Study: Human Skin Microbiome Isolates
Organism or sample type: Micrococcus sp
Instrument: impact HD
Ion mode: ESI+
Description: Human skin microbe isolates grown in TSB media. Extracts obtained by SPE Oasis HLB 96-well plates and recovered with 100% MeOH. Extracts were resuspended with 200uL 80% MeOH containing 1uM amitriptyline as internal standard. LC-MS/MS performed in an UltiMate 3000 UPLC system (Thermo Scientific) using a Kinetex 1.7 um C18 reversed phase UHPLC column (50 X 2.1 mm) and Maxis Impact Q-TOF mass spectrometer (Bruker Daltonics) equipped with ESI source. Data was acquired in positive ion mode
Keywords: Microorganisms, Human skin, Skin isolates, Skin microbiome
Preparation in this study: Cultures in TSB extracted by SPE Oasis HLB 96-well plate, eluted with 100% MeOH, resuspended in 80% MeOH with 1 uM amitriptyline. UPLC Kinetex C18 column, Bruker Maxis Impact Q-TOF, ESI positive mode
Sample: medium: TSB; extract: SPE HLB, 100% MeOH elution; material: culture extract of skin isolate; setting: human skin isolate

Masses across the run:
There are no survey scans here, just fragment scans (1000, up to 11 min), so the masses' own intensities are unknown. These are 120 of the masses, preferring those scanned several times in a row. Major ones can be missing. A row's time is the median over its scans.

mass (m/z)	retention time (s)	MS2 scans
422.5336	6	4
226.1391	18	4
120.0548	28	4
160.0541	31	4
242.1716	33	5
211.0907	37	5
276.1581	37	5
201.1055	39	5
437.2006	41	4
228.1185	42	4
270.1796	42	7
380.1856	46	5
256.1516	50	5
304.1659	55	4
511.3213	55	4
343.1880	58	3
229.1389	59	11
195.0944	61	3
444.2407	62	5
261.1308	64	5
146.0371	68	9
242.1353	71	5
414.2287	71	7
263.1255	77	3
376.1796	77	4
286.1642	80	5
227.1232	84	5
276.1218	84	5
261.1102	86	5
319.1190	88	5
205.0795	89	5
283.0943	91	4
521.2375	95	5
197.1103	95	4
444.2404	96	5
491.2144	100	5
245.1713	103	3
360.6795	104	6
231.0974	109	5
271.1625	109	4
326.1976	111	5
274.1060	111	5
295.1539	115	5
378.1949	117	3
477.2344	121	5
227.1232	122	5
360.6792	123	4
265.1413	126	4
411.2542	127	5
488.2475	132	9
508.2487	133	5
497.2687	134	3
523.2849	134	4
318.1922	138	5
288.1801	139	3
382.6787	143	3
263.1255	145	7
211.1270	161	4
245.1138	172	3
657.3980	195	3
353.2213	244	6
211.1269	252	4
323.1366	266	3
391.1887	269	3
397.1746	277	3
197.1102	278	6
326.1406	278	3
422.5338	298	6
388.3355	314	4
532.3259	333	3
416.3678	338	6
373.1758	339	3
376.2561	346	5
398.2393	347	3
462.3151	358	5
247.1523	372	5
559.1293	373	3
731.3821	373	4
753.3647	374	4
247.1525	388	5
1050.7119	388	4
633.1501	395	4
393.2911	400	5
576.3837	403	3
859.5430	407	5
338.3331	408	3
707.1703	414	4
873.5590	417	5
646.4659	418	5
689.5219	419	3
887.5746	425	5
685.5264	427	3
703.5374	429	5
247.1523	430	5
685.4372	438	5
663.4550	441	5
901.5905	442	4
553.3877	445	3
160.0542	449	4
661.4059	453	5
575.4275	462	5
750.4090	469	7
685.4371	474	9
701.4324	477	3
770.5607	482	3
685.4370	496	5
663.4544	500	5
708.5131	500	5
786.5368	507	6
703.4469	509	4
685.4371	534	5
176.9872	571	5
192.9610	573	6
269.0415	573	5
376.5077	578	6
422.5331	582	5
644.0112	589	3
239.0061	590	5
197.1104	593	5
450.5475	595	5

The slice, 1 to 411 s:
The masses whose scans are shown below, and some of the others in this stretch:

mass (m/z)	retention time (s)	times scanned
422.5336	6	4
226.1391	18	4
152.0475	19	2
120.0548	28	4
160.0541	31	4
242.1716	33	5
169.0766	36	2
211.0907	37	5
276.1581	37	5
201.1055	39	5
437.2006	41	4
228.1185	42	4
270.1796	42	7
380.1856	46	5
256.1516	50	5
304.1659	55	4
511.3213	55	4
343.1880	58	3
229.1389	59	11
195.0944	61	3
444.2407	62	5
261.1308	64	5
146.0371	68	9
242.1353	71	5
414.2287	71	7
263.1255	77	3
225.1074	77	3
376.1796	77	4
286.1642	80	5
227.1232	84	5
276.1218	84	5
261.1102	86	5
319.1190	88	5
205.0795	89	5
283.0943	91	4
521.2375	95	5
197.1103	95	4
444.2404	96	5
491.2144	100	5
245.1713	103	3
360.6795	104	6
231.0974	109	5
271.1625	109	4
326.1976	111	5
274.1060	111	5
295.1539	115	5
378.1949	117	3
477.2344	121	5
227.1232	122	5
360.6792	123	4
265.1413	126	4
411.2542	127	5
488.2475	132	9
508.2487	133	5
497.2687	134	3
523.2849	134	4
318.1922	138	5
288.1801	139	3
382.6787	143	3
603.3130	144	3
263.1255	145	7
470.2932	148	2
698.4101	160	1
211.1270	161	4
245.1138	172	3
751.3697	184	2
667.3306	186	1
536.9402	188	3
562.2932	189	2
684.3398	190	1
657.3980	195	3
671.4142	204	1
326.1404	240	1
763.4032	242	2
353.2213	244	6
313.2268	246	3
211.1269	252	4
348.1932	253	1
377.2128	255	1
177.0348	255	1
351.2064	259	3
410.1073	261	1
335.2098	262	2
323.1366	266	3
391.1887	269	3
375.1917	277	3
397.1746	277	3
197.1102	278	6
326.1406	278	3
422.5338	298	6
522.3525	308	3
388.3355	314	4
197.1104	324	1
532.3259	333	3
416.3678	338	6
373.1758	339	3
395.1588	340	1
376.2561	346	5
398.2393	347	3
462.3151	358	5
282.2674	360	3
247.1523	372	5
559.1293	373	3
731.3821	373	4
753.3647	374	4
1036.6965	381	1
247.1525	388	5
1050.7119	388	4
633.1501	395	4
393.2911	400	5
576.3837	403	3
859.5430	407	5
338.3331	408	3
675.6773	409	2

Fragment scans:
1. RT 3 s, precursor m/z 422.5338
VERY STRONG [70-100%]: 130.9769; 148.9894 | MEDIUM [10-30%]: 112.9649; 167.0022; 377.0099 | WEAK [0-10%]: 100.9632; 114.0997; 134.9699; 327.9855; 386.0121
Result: Likely inorganic or metal-containing ion. Confidence 0.80.

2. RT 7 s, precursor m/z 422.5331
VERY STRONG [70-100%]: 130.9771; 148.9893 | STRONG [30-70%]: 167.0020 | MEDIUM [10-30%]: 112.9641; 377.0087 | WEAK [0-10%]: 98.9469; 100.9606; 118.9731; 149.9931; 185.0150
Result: Likely inorganic or metal-containing ion. Confidence 0.80.

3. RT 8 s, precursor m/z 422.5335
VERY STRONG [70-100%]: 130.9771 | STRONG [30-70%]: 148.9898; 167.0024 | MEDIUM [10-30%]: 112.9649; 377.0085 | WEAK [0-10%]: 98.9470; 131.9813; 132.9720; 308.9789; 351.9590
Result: Likely inorganic or metal-containing ion. Confidence 0.80.

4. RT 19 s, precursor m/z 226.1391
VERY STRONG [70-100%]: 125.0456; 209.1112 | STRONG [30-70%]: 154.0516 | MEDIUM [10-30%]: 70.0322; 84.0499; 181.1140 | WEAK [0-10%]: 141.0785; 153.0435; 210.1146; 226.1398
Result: Mass differences fit NH3 to 209.1112. No formula scored well. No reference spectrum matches.

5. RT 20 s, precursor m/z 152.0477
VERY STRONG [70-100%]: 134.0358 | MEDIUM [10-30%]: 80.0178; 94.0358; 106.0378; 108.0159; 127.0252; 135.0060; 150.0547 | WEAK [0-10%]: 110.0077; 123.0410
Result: Mass differences fit H2O to 134.0358. No formula scored well. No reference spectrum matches.

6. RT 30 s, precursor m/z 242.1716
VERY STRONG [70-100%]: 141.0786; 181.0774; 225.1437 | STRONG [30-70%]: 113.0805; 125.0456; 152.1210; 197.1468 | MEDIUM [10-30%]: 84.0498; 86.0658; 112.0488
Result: Mass differences fit NH3 to 225.1437. No formula scored well. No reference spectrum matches.

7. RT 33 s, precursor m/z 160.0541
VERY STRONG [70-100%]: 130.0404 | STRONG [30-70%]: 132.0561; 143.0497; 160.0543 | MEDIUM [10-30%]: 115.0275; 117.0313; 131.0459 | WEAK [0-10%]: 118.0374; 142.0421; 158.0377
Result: No formula scored well. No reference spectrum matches.

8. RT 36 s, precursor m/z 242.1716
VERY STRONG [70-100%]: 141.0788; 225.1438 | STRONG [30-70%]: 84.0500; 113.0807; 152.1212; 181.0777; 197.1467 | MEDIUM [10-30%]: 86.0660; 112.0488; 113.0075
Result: Mass differences fit NH3 to 225.1438. No formula scored well. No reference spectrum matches.

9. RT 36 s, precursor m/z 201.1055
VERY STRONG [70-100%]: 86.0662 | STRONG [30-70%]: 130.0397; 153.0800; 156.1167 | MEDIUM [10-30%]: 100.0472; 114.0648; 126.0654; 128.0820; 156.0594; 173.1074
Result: No formula scored well. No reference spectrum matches.

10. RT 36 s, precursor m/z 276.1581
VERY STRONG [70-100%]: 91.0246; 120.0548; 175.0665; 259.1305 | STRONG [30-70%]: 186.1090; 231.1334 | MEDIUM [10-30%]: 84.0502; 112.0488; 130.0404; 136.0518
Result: Mass differences fit NH3 to 259.1305. No formula scored well. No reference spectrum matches.

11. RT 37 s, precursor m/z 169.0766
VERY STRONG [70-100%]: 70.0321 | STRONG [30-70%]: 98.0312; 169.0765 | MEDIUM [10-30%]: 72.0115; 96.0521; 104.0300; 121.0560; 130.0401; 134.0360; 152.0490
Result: Mass differences fit NH3 to 152.0490. No formula scored well. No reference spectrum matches.

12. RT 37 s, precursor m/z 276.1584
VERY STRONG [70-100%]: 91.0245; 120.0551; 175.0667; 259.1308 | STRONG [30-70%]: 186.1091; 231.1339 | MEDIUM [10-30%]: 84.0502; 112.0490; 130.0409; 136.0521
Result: Mass differences fit NH3 to 259.1308. No formula scored well. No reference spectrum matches.

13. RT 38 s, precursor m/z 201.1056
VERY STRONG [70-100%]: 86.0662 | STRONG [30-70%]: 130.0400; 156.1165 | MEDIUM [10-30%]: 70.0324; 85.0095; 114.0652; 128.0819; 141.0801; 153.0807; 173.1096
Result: Mass differences fit CO to 173.1096. No formula scored well. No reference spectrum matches.

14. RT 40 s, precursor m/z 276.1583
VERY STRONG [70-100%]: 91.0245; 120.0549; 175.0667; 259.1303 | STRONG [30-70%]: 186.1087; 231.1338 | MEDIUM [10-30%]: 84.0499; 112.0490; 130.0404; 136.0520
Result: Mass differences fit NH3 to 259.1303. No formula scored well. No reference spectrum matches.

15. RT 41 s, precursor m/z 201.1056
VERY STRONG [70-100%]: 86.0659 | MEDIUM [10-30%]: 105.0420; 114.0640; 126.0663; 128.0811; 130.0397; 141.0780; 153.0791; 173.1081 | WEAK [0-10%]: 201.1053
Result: No formula scored well. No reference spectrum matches.

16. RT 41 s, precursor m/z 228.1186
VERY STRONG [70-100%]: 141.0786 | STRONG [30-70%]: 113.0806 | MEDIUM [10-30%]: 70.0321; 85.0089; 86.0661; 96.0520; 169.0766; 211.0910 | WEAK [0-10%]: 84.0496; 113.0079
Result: Mass differences fit NH3 to 211.0910. No formula scored well. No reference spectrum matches.

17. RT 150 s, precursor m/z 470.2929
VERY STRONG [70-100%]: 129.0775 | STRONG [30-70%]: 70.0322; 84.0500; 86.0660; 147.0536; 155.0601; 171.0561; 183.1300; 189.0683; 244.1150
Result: No formula scored well. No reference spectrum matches.

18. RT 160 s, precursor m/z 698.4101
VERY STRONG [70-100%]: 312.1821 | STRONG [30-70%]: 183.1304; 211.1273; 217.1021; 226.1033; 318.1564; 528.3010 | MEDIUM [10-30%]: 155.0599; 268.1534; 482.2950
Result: No formula scored well. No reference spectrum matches.

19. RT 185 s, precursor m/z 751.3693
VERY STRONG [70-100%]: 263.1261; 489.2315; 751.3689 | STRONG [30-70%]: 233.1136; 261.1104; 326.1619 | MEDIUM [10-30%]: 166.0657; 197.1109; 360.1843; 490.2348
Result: Fragments with one fitting formula: 166.0657 C12H8N+. No formula scored well. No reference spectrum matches.

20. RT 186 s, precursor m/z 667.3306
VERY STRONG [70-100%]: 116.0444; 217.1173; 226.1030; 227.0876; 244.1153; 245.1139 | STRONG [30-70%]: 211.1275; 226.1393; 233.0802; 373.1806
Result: No formula scored well. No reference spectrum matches.

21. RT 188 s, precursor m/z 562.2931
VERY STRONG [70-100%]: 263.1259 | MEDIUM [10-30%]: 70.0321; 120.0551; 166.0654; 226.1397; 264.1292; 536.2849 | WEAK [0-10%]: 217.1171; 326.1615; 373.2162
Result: Fragments with one fitting formula: 166.0654 C12H8N+, 120.0551 C6H6N3+. No formula scored well. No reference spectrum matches.

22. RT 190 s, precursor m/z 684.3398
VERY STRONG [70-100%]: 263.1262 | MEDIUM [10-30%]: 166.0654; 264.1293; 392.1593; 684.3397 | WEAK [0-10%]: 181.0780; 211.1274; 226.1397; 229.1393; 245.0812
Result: Fragments with one fitting formula: 166.0654 C12H8N+. No formula scored well. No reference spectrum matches.

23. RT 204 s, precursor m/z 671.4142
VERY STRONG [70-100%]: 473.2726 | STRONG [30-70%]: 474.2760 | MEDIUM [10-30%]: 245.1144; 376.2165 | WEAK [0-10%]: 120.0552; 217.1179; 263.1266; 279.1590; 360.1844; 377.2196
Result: Ion formula probably C35H55N6O7+. The call may need more than this one scan. Confidence 0.55.
Peak assignments:
- 120.0552 = C6H6N3+
- 217.1179 = C9H17N2O4+
- 245.1144 = C11H13N6O+
- 279.1590 = C16H23O4+
- 473.2726 = C20H37N6O7+

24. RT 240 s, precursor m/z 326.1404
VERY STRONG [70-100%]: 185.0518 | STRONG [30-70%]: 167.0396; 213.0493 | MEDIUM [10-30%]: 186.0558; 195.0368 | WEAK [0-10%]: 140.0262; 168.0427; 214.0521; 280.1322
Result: Ion formula probably C19H20NO4+. Much of the strong signal is not assigned to this ion.

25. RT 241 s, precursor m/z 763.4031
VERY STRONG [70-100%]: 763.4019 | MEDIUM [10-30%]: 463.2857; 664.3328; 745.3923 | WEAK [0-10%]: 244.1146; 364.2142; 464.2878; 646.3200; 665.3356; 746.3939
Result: Mass differences fit H2O to 745.3923. No formula scored well. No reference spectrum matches.

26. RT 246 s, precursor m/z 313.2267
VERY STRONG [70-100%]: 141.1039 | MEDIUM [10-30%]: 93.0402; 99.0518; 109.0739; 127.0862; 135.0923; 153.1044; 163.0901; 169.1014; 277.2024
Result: Fragments with one fitting formula: 169.1014 C13H13+, 127.0862 C6H11N2O+. No formula scored well. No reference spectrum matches.

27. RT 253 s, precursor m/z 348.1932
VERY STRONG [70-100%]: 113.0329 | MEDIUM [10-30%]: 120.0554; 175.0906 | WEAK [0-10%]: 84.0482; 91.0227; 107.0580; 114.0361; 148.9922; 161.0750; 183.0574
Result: Ion formula probably C18H26N3O4+. Another ion of the same compound would help confirm this. Much of the strong signal is not assigned to this ion.

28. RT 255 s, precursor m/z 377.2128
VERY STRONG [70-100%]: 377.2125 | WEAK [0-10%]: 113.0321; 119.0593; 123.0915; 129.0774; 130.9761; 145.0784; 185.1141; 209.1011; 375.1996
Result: Fragments with one fitting formula: 123.0915 C7H11N2+. No formula scored well. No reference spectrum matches.

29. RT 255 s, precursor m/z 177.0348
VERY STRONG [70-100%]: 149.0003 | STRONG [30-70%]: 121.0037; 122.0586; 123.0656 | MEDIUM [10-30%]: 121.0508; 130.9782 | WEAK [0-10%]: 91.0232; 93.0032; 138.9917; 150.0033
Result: No formula scored well. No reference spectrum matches.

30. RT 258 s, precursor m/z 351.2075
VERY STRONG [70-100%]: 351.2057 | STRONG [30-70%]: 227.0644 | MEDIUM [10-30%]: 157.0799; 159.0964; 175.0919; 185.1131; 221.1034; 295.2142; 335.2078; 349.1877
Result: Ion formula probably C22H27N2O2+. Much of the strong signal is not assigned to this ion.

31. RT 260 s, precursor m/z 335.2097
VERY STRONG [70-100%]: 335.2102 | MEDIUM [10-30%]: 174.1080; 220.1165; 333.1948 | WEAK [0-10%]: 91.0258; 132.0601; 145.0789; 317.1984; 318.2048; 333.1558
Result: Mass differences fit H2O to 317.1984. No formula scored well. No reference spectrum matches.

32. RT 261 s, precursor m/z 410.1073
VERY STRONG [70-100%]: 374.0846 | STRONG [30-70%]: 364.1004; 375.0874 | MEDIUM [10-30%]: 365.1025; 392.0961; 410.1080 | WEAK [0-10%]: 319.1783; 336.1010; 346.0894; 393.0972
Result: Mass differences fit H2O to 392.0961, 2 H2O to 374.0846, CH2O2 to 364.1004. No formula scored well. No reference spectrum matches.

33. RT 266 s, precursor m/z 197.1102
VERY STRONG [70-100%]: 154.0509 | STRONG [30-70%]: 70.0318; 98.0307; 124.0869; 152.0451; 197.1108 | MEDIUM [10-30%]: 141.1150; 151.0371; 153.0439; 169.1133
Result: No formula scored well. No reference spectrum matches.

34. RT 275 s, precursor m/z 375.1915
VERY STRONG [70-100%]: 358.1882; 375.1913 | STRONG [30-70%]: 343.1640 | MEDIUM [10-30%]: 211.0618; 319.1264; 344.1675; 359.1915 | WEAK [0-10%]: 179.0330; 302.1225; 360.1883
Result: Ion formula probably C20H27N2O5+. Another ion of the same compound would help confirm this. Confidence 0.57.
Peak assignments:
- 179.0330 = C9H7O4+
- 211.0618 = C13H9NO2+•
- 358.1882 = C20H26N2O4+•
- 375.1913 = C20H27N2O5+ precursor

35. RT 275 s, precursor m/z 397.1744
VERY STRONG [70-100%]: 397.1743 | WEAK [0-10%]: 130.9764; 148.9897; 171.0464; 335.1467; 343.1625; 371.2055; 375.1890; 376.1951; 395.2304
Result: Ion formula probably C20H26N2NaO5+. This scan alone may not settle the call.

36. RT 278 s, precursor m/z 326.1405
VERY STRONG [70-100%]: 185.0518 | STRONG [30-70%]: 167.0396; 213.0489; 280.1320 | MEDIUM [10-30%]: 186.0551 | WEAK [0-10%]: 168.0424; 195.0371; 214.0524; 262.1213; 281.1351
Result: Ion formula probably C19H20NO4+. Much of the strong signal is not assigned to this ion.

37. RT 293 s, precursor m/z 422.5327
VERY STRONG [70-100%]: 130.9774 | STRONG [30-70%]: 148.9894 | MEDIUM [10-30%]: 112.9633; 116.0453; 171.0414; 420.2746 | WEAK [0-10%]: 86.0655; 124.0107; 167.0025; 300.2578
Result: Likely inorganic or metal-containing ion. This scan alone may not settle the call. Confidence 0.78.

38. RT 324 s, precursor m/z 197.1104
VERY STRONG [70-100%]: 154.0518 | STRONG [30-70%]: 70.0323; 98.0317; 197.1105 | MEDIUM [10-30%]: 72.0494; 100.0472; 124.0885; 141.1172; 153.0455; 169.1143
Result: Mass differences fit CO to 169.1143. No formula scored well. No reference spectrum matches.

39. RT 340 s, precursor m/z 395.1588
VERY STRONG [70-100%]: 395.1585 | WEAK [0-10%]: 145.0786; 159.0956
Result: Ion formula probably C20H24N2NaO5+. This scan alone may not settle the call.

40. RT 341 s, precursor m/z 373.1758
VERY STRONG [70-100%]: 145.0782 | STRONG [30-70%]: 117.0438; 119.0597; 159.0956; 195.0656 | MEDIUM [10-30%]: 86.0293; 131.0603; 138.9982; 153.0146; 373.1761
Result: Ion formula probably C20H25N2O5+. Another ion of the same compound would help confirm this. Much of the strong signal is not assigned to this ion.

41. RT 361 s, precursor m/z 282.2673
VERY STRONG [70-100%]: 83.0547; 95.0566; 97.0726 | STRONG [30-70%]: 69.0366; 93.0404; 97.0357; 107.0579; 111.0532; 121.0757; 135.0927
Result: No formula scored well. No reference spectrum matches.

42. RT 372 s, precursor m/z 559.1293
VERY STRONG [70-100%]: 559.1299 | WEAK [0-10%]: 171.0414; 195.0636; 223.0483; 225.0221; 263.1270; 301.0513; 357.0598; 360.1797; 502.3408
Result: Ion formula probably C26H25ClN6NaO3S+. This scan alone may not settle the call. Confidence 0.69.
Structure candidates for C26H25ClN6O3S [M+Na]+, most likely first:
- N#CCCN(C1CCCC1)S(=O)(=O)c1ccc(Nc2ncc3c(n2)-c2ccc(Cl)cc2NC(=O)C3)cc1: 8%
- [C-]#[N+]CCN(C1CCCC1)S(=O)(=O)c1ccc(Nc2ncc3c(n2)-c2ccc(Cl)cc2NC(=O)C3)cc1: 3%
- something else: 89%
Peak assignments:
- 223.0483 = C11H8N2NaO2+
- 559.1299 = C26H25ClN6NaO3S+ precursor

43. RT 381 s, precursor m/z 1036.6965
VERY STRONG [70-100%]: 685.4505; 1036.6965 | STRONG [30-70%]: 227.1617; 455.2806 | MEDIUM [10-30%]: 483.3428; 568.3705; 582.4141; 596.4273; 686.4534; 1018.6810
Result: Ion formula probably C53H94N7O13+. Another ion of the same compound would help confirm this. Confidence 0.58.
Peak assignments:
- 227.1617 = C9H19N6O+
- 1018.6810 = C53H92N7O12+
- 1036.6965 = C53H94N7O13+ precursor

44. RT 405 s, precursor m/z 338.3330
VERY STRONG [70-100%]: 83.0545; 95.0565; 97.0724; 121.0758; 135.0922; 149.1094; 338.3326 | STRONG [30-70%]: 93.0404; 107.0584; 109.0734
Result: Fragments with one fitting formula: 135.0922 C8H11N2+, 121.0758 C7H9N2+. No formula scored well. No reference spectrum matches.

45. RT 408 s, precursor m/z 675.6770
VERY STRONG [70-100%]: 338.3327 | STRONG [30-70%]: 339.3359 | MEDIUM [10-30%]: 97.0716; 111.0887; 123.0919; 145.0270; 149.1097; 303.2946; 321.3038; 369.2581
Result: Fragments with one fitting formula: 123.0919 C7H11N2+. No formula scored well. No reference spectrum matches.

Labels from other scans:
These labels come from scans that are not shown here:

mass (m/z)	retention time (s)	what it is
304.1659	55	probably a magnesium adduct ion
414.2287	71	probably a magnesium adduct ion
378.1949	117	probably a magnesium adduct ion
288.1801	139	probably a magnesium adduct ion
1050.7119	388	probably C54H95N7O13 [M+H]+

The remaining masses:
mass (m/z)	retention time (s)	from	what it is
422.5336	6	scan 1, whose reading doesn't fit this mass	unlabelled
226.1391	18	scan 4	unlabelled
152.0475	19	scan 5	unlabelled
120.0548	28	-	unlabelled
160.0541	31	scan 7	unlabelled
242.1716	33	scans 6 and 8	unlabelled
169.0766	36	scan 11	unlabelled
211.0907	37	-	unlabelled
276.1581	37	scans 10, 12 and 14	unlabelled
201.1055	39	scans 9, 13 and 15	unlabelled
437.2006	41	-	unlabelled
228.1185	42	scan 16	unlabelled
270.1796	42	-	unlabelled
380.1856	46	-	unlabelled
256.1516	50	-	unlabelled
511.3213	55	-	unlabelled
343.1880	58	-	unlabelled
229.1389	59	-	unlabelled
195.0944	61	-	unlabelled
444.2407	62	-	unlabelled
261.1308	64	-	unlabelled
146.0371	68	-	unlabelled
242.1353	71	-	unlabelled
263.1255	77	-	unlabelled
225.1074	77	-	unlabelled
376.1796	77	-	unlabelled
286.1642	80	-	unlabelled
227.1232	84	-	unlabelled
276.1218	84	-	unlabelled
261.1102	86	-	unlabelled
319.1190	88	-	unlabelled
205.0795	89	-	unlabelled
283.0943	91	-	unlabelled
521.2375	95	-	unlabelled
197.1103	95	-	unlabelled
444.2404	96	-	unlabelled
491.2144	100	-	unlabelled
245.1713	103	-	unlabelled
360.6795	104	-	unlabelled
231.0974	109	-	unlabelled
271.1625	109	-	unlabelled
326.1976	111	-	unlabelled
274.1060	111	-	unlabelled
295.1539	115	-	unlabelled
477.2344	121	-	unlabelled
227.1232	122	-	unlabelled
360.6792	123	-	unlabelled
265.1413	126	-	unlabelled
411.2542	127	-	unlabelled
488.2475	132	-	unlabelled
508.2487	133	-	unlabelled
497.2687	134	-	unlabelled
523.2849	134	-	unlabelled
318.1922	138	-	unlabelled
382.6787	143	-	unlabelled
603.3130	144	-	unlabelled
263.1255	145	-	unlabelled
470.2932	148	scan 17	unlabelled
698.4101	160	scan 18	unlabelled
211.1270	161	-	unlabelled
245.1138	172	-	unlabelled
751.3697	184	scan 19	unlabelled
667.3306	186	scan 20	unlabelled
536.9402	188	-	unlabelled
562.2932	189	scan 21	unlabelled
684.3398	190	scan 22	unlabelled
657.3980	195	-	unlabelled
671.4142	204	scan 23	tentatively C35H55N6O7+
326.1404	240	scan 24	tentatively C19H20NO4+ (the spectrum may be mixed)
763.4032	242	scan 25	unlabelled
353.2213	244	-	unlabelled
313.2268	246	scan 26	unlabelled
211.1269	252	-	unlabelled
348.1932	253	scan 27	tentatively C18H26N3O4+ (the spectrum may be mixed)
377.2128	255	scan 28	unlabelled
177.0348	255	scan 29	unlabelled
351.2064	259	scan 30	tentatively C22H27N2O2+ (the spectrum may be mixed)
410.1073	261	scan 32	unlabelled
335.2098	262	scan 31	unlabelled
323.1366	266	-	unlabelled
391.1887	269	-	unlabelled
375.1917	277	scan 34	tentatively C20H27N2O5+
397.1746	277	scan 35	tentatively C20H26N2NaO5+
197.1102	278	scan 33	unlabelled
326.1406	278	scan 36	tentatively C19H20NO4+ (the spectrum may be mixed)
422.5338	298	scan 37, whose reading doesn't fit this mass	unlabelled
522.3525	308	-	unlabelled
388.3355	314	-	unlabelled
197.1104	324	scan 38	unlabelled
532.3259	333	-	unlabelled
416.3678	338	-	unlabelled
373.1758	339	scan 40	tentatively C20H25N2O5+ (the spectrum may be mixed)
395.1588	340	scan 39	tentatively C20H24N2NaO5+
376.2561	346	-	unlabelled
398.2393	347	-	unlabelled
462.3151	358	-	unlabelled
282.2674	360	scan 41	unlabelled
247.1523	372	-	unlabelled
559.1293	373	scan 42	tentatively C26H25ClN6NaO3S+
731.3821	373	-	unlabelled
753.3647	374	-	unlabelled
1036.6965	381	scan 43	tentatively C53H94N7O13+
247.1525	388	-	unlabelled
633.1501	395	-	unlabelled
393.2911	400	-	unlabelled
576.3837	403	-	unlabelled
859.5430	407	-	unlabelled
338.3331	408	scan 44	unlabelled
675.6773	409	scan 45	unlabelled